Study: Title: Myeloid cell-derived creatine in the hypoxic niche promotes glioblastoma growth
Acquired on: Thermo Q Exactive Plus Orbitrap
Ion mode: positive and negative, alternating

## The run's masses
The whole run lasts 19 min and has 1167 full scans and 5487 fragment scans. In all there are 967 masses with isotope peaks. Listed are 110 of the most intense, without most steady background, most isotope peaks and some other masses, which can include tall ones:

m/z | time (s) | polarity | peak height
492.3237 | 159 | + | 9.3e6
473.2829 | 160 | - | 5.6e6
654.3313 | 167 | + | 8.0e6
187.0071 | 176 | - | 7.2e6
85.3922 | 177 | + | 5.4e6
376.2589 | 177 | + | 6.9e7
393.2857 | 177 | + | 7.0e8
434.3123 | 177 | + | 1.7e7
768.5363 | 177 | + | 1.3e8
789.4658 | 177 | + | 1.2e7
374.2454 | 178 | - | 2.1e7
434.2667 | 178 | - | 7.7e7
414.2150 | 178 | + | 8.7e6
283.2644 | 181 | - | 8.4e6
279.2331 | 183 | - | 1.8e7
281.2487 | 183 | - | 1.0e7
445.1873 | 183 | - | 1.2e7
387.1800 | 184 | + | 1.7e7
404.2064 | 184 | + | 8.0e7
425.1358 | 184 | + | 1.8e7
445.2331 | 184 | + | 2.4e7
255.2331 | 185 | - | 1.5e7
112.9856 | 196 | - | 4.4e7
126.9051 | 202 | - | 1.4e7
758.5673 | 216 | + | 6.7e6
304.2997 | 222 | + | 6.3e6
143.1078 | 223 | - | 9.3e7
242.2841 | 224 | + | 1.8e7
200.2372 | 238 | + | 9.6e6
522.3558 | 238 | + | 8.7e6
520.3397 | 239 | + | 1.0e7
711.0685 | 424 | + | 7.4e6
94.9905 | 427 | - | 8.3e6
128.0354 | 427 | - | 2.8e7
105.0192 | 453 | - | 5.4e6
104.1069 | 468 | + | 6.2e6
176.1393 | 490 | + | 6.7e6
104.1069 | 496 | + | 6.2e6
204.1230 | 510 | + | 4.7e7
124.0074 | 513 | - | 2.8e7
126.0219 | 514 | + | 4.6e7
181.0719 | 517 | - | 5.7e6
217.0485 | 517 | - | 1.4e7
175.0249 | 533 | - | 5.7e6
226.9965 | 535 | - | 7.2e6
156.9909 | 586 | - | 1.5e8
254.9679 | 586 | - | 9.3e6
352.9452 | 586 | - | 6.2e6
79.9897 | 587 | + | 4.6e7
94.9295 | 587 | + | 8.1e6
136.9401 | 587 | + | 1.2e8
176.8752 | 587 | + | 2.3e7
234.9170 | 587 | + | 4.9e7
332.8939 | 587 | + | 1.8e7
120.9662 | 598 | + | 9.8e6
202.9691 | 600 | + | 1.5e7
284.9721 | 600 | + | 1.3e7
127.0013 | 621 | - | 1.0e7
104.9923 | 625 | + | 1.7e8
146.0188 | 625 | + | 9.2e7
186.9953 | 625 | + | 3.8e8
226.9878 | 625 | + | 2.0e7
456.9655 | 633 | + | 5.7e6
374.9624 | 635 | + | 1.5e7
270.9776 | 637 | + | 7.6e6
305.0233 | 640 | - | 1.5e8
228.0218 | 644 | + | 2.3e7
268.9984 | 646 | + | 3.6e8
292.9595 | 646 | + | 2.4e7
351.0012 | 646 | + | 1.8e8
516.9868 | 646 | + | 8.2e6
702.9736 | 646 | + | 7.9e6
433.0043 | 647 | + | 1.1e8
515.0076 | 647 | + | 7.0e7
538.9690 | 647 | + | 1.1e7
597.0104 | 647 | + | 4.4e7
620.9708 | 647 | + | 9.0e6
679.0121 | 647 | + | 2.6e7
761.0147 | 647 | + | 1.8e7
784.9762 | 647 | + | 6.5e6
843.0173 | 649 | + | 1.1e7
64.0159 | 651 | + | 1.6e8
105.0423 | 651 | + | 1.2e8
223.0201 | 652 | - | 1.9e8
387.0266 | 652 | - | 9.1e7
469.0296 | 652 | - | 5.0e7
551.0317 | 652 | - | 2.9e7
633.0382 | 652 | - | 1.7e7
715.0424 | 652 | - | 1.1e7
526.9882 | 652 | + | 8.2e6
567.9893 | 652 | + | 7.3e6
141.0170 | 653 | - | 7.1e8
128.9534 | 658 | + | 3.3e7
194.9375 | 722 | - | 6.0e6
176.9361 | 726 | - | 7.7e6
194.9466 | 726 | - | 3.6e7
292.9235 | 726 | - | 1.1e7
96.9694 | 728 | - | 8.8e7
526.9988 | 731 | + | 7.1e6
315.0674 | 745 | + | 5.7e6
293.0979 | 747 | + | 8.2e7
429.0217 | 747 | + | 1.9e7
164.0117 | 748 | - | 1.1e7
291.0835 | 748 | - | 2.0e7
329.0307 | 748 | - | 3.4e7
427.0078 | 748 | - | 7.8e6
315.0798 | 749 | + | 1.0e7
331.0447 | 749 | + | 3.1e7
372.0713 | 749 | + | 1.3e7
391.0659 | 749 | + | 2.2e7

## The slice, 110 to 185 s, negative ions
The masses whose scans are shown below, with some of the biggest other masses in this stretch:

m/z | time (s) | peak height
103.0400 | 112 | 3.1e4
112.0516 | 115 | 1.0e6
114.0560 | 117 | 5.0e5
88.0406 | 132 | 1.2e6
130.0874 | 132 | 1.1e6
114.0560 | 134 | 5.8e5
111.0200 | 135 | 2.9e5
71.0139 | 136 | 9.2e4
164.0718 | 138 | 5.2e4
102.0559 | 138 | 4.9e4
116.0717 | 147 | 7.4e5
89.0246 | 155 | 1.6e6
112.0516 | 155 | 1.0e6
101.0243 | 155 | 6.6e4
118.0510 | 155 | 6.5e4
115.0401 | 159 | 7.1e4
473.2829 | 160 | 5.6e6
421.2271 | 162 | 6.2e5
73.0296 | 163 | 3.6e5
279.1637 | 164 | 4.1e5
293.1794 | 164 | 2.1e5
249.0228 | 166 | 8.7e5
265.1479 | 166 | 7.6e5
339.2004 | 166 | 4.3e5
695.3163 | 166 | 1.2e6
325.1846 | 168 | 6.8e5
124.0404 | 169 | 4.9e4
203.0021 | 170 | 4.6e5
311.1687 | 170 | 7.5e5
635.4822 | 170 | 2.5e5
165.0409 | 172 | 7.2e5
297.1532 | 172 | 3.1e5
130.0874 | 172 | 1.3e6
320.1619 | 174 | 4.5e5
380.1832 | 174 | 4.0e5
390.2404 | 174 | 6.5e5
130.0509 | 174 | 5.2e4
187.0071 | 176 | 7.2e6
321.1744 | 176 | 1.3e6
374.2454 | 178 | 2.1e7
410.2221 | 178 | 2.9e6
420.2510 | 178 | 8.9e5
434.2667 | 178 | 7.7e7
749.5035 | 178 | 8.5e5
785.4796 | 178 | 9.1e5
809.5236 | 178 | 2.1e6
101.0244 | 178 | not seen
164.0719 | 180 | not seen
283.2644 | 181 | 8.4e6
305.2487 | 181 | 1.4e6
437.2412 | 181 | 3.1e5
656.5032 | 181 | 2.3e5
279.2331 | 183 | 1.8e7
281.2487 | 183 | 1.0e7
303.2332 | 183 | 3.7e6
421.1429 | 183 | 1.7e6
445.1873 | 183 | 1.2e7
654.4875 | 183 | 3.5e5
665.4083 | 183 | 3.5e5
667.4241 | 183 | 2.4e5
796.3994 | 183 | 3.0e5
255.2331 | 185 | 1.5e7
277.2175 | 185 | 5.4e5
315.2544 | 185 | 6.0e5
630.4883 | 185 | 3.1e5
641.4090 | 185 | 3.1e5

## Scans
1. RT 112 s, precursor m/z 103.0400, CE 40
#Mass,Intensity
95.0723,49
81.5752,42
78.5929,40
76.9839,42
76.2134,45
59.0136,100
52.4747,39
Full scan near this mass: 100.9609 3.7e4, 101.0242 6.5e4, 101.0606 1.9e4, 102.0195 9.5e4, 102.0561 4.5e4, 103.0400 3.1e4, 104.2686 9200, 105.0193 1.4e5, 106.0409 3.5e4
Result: Ion formula C4H7O3-; adduct and structure open. Much of the strong signal is not assigned to this ion.

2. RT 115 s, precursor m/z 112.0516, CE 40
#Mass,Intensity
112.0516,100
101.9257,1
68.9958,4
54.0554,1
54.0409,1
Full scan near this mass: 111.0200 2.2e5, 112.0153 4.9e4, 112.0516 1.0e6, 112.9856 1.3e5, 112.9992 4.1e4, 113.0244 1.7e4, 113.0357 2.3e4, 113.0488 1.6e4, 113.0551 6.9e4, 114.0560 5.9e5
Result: Tentative composition C4H6N3O-.

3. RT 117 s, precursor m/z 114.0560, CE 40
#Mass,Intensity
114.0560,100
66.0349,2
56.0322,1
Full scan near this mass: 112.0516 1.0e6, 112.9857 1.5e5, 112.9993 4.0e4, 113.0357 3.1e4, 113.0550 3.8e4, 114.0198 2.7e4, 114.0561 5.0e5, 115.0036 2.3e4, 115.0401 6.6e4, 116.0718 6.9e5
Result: C5H8NO2-; most likely C5H9NO2 as [M-H]-. No structure assigned. A better scan would help confirm this. Estimated probability 0.87.
Ranked candidates for C5H9NO2 [M-H]-: 0.34 Proline, O=C(O)C1CCCN1; 0.03 4-hydroxy-2-methylpyrrolidin-3-one, CC1NCC(O)C1=O; 0.63 not listed
Fragment ions: 114.0560 = precursor; 66.0349 = C4H4N- loss of CH4O2

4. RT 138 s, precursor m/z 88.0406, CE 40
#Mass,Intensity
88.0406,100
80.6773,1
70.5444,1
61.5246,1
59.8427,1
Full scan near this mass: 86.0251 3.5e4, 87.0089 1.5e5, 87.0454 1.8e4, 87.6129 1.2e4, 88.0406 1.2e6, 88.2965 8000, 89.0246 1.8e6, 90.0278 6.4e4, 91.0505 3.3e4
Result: Tentative composition C3H6NO2-. May be an in-source fragment.

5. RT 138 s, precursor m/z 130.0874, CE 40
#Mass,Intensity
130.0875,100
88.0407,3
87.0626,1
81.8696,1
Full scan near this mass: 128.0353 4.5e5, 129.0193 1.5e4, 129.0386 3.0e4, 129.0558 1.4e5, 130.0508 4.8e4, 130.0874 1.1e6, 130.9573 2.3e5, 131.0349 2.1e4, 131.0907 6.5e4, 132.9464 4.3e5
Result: Ion formula C6H12NO2-; adduct and structure open. Estimated probability 0.98.
Fragment ions: 130.0875 = precursor; 88.0407 = C3H6NO2- loss of C3H6

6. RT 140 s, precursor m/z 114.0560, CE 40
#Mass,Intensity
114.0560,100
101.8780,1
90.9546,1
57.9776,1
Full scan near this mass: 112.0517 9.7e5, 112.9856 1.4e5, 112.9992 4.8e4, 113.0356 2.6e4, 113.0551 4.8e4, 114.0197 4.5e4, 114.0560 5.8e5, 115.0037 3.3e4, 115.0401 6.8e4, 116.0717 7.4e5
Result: Tentative composition C5H8NO2-.

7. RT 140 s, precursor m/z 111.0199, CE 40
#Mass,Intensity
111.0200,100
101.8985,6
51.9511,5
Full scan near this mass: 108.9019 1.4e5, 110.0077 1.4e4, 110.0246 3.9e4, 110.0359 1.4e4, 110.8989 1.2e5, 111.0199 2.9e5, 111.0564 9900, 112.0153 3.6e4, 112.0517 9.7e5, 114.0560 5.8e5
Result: Tentative composition C4H3N2O2-. A better scan would help confirm this.

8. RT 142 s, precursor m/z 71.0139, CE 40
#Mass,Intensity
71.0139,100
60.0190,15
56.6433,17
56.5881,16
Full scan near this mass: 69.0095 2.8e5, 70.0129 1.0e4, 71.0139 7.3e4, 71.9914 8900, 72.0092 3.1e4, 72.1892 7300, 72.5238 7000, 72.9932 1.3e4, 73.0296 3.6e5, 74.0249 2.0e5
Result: Ion formula C3H3O2-; adduct and structure open. This ion alone may not settle the call.

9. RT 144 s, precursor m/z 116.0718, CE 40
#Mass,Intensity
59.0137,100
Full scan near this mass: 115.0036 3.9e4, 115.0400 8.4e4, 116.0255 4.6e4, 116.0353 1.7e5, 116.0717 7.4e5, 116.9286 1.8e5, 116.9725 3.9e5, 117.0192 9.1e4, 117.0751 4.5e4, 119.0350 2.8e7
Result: Ion formula C5H10NO2-; adduct and structure open. Estimated probability 1.00.
Fragment ions: 59.0137 = C2H3O2- loss of C3H7N

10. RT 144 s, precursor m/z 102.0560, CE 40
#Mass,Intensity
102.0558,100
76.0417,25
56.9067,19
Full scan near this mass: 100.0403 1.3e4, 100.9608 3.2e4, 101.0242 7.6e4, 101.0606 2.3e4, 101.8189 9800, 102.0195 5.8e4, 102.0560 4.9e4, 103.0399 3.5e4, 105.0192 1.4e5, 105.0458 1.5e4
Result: Ion formula C4H8NO2-; adduct and structure open. A better scan would help confirm this. The spectrum may be mixed.

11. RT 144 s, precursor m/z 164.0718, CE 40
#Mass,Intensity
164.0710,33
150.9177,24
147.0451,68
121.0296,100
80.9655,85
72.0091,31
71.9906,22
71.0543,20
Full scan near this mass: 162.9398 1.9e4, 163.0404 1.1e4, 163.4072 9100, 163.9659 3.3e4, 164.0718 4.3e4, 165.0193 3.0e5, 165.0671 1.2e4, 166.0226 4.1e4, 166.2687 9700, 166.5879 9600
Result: [M-H]- of C9H11NO2; probably Phenylalanine, NC(Cc1ccccc1)C(=O)O or a near isomer. Estimated probability 0.84.
Ranked candidates for C9H11NO2 [M-H]-: 0.45 Phenylalanine, NC(Cc1ccccc1)C(=O)O; 0.55 not listed
Fragment ions: 164.0710 = precursor; 147.0451 = C9H7O2- loss of NH3; 121.0296 = C7H5O2- loss of C2H5N; 72.0091 = C2H2NO2- loss of C7H8

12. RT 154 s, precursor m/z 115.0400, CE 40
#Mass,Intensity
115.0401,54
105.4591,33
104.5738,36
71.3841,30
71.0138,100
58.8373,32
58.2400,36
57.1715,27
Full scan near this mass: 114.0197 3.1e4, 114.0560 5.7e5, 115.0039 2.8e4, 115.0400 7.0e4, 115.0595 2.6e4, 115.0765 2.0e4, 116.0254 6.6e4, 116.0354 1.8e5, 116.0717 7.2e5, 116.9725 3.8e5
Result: Ion formula C5H7O3-; adduct and structure open. A better scan would help confirm this. The spectrum may be mixed.

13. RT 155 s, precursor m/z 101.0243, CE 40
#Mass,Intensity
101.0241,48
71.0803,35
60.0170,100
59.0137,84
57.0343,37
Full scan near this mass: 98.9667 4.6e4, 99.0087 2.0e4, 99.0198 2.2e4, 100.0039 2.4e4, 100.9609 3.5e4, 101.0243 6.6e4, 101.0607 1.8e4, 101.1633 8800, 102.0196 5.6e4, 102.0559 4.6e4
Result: Ion formula C4H5O3-; adduct and structure open. A better scan would help confirm this.

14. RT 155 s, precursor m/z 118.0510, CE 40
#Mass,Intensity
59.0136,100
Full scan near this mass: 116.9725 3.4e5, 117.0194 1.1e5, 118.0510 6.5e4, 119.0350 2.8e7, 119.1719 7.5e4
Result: C4H8NO3-; most likely C4H9NO3 as [M-H]-. No structure assigned. Estimated probability 0.95. Class: Carboxylic acids and derivatives.
Ranked candidates for C4H9NO3 [M-H]-: 0.44 threonine, CC(O)C(N)C(=O)O; 0.09 N-hydroxy-N-(2-hydroxyethyl)acetamide, CC(=O)N(O)CCO; 0.08 .gamma.-Amino-.beta.-hydroxybutyric acid, NCC(O)CC(=O)O; 0.08 N-ethoxy-N-hydroxyacetamide, CCON(O)C(C)=O; 0.05 N-hydroxy-N-(1-hydroxyethyl)acetamide, CC(=O)N(O)C(C)O; 0.26 not listed
Fragment ions: 59.0136 = C2H3O2- loss of C2H5NO

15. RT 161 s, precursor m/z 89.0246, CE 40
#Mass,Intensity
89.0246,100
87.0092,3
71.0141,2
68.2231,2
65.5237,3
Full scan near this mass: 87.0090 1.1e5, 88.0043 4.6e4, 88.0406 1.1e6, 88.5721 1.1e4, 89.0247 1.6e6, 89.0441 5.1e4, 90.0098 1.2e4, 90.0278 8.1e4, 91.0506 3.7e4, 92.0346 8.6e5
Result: Tentative composition C3H5O3-. A better scan would help confirm this.

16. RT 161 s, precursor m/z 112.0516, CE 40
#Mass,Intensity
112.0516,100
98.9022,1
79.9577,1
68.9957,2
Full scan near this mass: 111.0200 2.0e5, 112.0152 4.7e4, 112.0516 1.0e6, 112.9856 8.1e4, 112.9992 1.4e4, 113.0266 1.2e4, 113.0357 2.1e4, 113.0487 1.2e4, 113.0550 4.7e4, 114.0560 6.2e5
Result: Tentative composition C4H6N3O-.

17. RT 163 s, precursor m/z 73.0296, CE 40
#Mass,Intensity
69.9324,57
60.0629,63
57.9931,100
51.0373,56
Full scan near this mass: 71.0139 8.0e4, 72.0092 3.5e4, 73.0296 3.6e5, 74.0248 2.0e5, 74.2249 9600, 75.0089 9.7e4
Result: Ion formula C3H5O2-; adduct and structure open. May be an in-source fragment. Much of the strong signal is not assigned to this ion.

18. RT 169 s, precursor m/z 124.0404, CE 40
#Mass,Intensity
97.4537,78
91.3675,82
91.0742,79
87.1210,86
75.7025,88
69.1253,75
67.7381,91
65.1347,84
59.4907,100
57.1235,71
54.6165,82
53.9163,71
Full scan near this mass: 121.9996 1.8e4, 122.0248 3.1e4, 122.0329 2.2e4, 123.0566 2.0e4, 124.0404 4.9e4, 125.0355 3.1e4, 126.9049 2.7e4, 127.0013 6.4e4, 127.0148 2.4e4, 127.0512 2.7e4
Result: Ion formula C6H6NO2-; adduct and structure open. Much of the strong signal is not assigned to this ion.

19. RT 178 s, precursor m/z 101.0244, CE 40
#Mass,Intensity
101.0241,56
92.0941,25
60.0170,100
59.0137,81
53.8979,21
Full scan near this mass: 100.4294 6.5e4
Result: Ion formula C4H5O3-; adduct and structure open.

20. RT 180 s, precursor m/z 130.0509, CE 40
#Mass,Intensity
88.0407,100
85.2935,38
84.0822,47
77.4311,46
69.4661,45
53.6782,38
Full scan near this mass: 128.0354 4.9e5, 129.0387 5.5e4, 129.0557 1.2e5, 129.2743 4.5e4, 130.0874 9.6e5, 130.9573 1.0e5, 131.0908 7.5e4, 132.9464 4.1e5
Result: Ion formula C5H8NO3-; adduct and structure open.

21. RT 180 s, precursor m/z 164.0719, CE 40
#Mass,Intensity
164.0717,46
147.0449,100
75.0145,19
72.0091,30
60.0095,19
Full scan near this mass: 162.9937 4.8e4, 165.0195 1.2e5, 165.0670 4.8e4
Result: [M-H]- of C9H11NO2, probably Phenylalanine, NC(Cc1ccccc1)C(=O)O. Estimated probability 0.86. Class: Carboxylic acids and derivatives.
Ranked candidates for C9H11NO2 [M-H]-: 0.86 Phenylalanine, NC(Cc1ccccc1)C(=O)O; 0.14 not listed
Fragment ions: 164.0717 = precursor; 147.0449 = C9H7O2- loss of NH3; 72.0091 = C2H2NO2- loss of C7H8; 60.0095 = CH2NO2- loss of C8H8

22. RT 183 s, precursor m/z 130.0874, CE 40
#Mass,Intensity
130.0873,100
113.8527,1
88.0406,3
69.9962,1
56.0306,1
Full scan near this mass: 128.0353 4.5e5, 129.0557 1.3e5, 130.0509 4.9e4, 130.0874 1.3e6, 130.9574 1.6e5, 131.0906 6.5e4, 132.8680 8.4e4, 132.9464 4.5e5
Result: Ion formula C6H12NO2-; adduct and structure open.

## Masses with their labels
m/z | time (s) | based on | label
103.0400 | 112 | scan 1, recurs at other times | probably C4H7O3- (the spectrum may be mixed) (perhaps background, or a peak's tail)
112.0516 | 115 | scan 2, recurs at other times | tentatively C4H6N3O- (perhaps background, or a peak's tail)
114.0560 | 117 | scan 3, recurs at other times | probably C5H9NO2 [M-H]- (perhaps background, or a peak's tail)
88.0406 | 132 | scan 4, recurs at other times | tentatively C3H6NO2- (perhaps background, or a peak's tail)
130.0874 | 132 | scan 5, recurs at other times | C6H12NO2- (perhaps background, or a peak's tail)
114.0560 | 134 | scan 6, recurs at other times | tentatively C5H8NO2- (perhaps background, or a peak's tail)
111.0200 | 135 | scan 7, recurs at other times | tentatively C4H3N2O2- (perhaps background, or a peak's tail)
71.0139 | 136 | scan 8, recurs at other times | probably C3H3O2- (perhaps background, or a peak's tail)
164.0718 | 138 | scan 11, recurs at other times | likely Phenylalanine or an isomer, C9H11NO2 [M-H]- (perhaps background, or a peak's tail)
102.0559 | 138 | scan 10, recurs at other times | probably C4H8NO2- (the spectrum may be mixed) (perhaps background, or a peak's tail)
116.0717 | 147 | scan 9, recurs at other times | C5H10NO2- (perhaps background, or a peak's tail)
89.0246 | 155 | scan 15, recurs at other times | tentatively C3H5O3- (perhaps background, or a peak's tail)
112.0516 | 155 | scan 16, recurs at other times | tentatively C4H6N3O- (perhaps background, or a peak's tail)
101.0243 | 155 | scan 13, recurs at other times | probably C4H5O3- (perhaps background, or a peak's tail)
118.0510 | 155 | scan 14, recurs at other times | probably C4H9NO3 [M-H]- (perhaps background, or a peak's tail)
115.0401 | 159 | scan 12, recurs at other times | probably C5H7O3- (the spectrum may be mixed) (perhaps background, or a peak's tail)
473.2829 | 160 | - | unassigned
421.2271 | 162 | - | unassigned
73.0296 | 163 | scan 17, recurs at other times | probably C3H5O2- (the spectrum may be mixed) (perhaps background, or a peak's tail)
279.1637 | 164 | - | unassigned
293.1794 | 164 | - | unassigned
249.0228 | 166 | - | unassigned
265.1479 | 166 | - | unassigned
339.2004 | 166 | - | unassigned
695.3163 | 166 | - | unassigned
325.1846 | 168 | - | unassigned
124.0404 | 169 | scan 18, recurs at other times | probably C6H6NO2- (the spectrum may be mixed) (perhaps background, or a peak's tail)
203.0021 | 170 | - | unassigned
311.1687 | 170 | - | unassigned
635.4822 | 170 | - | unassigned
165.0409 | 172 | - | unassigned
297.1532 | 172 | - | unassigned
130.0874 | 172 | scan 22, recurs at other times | probably C6H12NO2- (perhaps background, or a peak's tail)
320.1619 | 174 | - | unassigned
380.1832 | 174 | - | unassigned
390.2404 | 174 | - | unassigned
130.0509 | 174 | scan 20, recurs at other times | probably C5H8NO3- (perhaps background, or a peak's tail)
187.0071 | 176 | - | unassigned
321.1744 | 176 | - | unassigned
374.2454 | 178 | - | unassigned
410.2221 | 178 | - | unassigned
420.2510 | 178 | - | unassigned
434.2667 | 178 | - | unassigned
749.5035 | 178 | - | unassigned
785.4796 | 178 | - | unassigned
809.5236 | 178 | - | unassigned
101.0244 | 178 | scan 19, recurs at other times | probably C4H5O3- (not in the survey scan, so doubtful) (perhaps background, or a peak's tail)
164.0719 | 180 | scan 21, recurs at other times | likely Phenylalanine, C9H11NO2 [M-H]- (not in the survey scan, so doubtful) (perhaps background, or a peak's tail)
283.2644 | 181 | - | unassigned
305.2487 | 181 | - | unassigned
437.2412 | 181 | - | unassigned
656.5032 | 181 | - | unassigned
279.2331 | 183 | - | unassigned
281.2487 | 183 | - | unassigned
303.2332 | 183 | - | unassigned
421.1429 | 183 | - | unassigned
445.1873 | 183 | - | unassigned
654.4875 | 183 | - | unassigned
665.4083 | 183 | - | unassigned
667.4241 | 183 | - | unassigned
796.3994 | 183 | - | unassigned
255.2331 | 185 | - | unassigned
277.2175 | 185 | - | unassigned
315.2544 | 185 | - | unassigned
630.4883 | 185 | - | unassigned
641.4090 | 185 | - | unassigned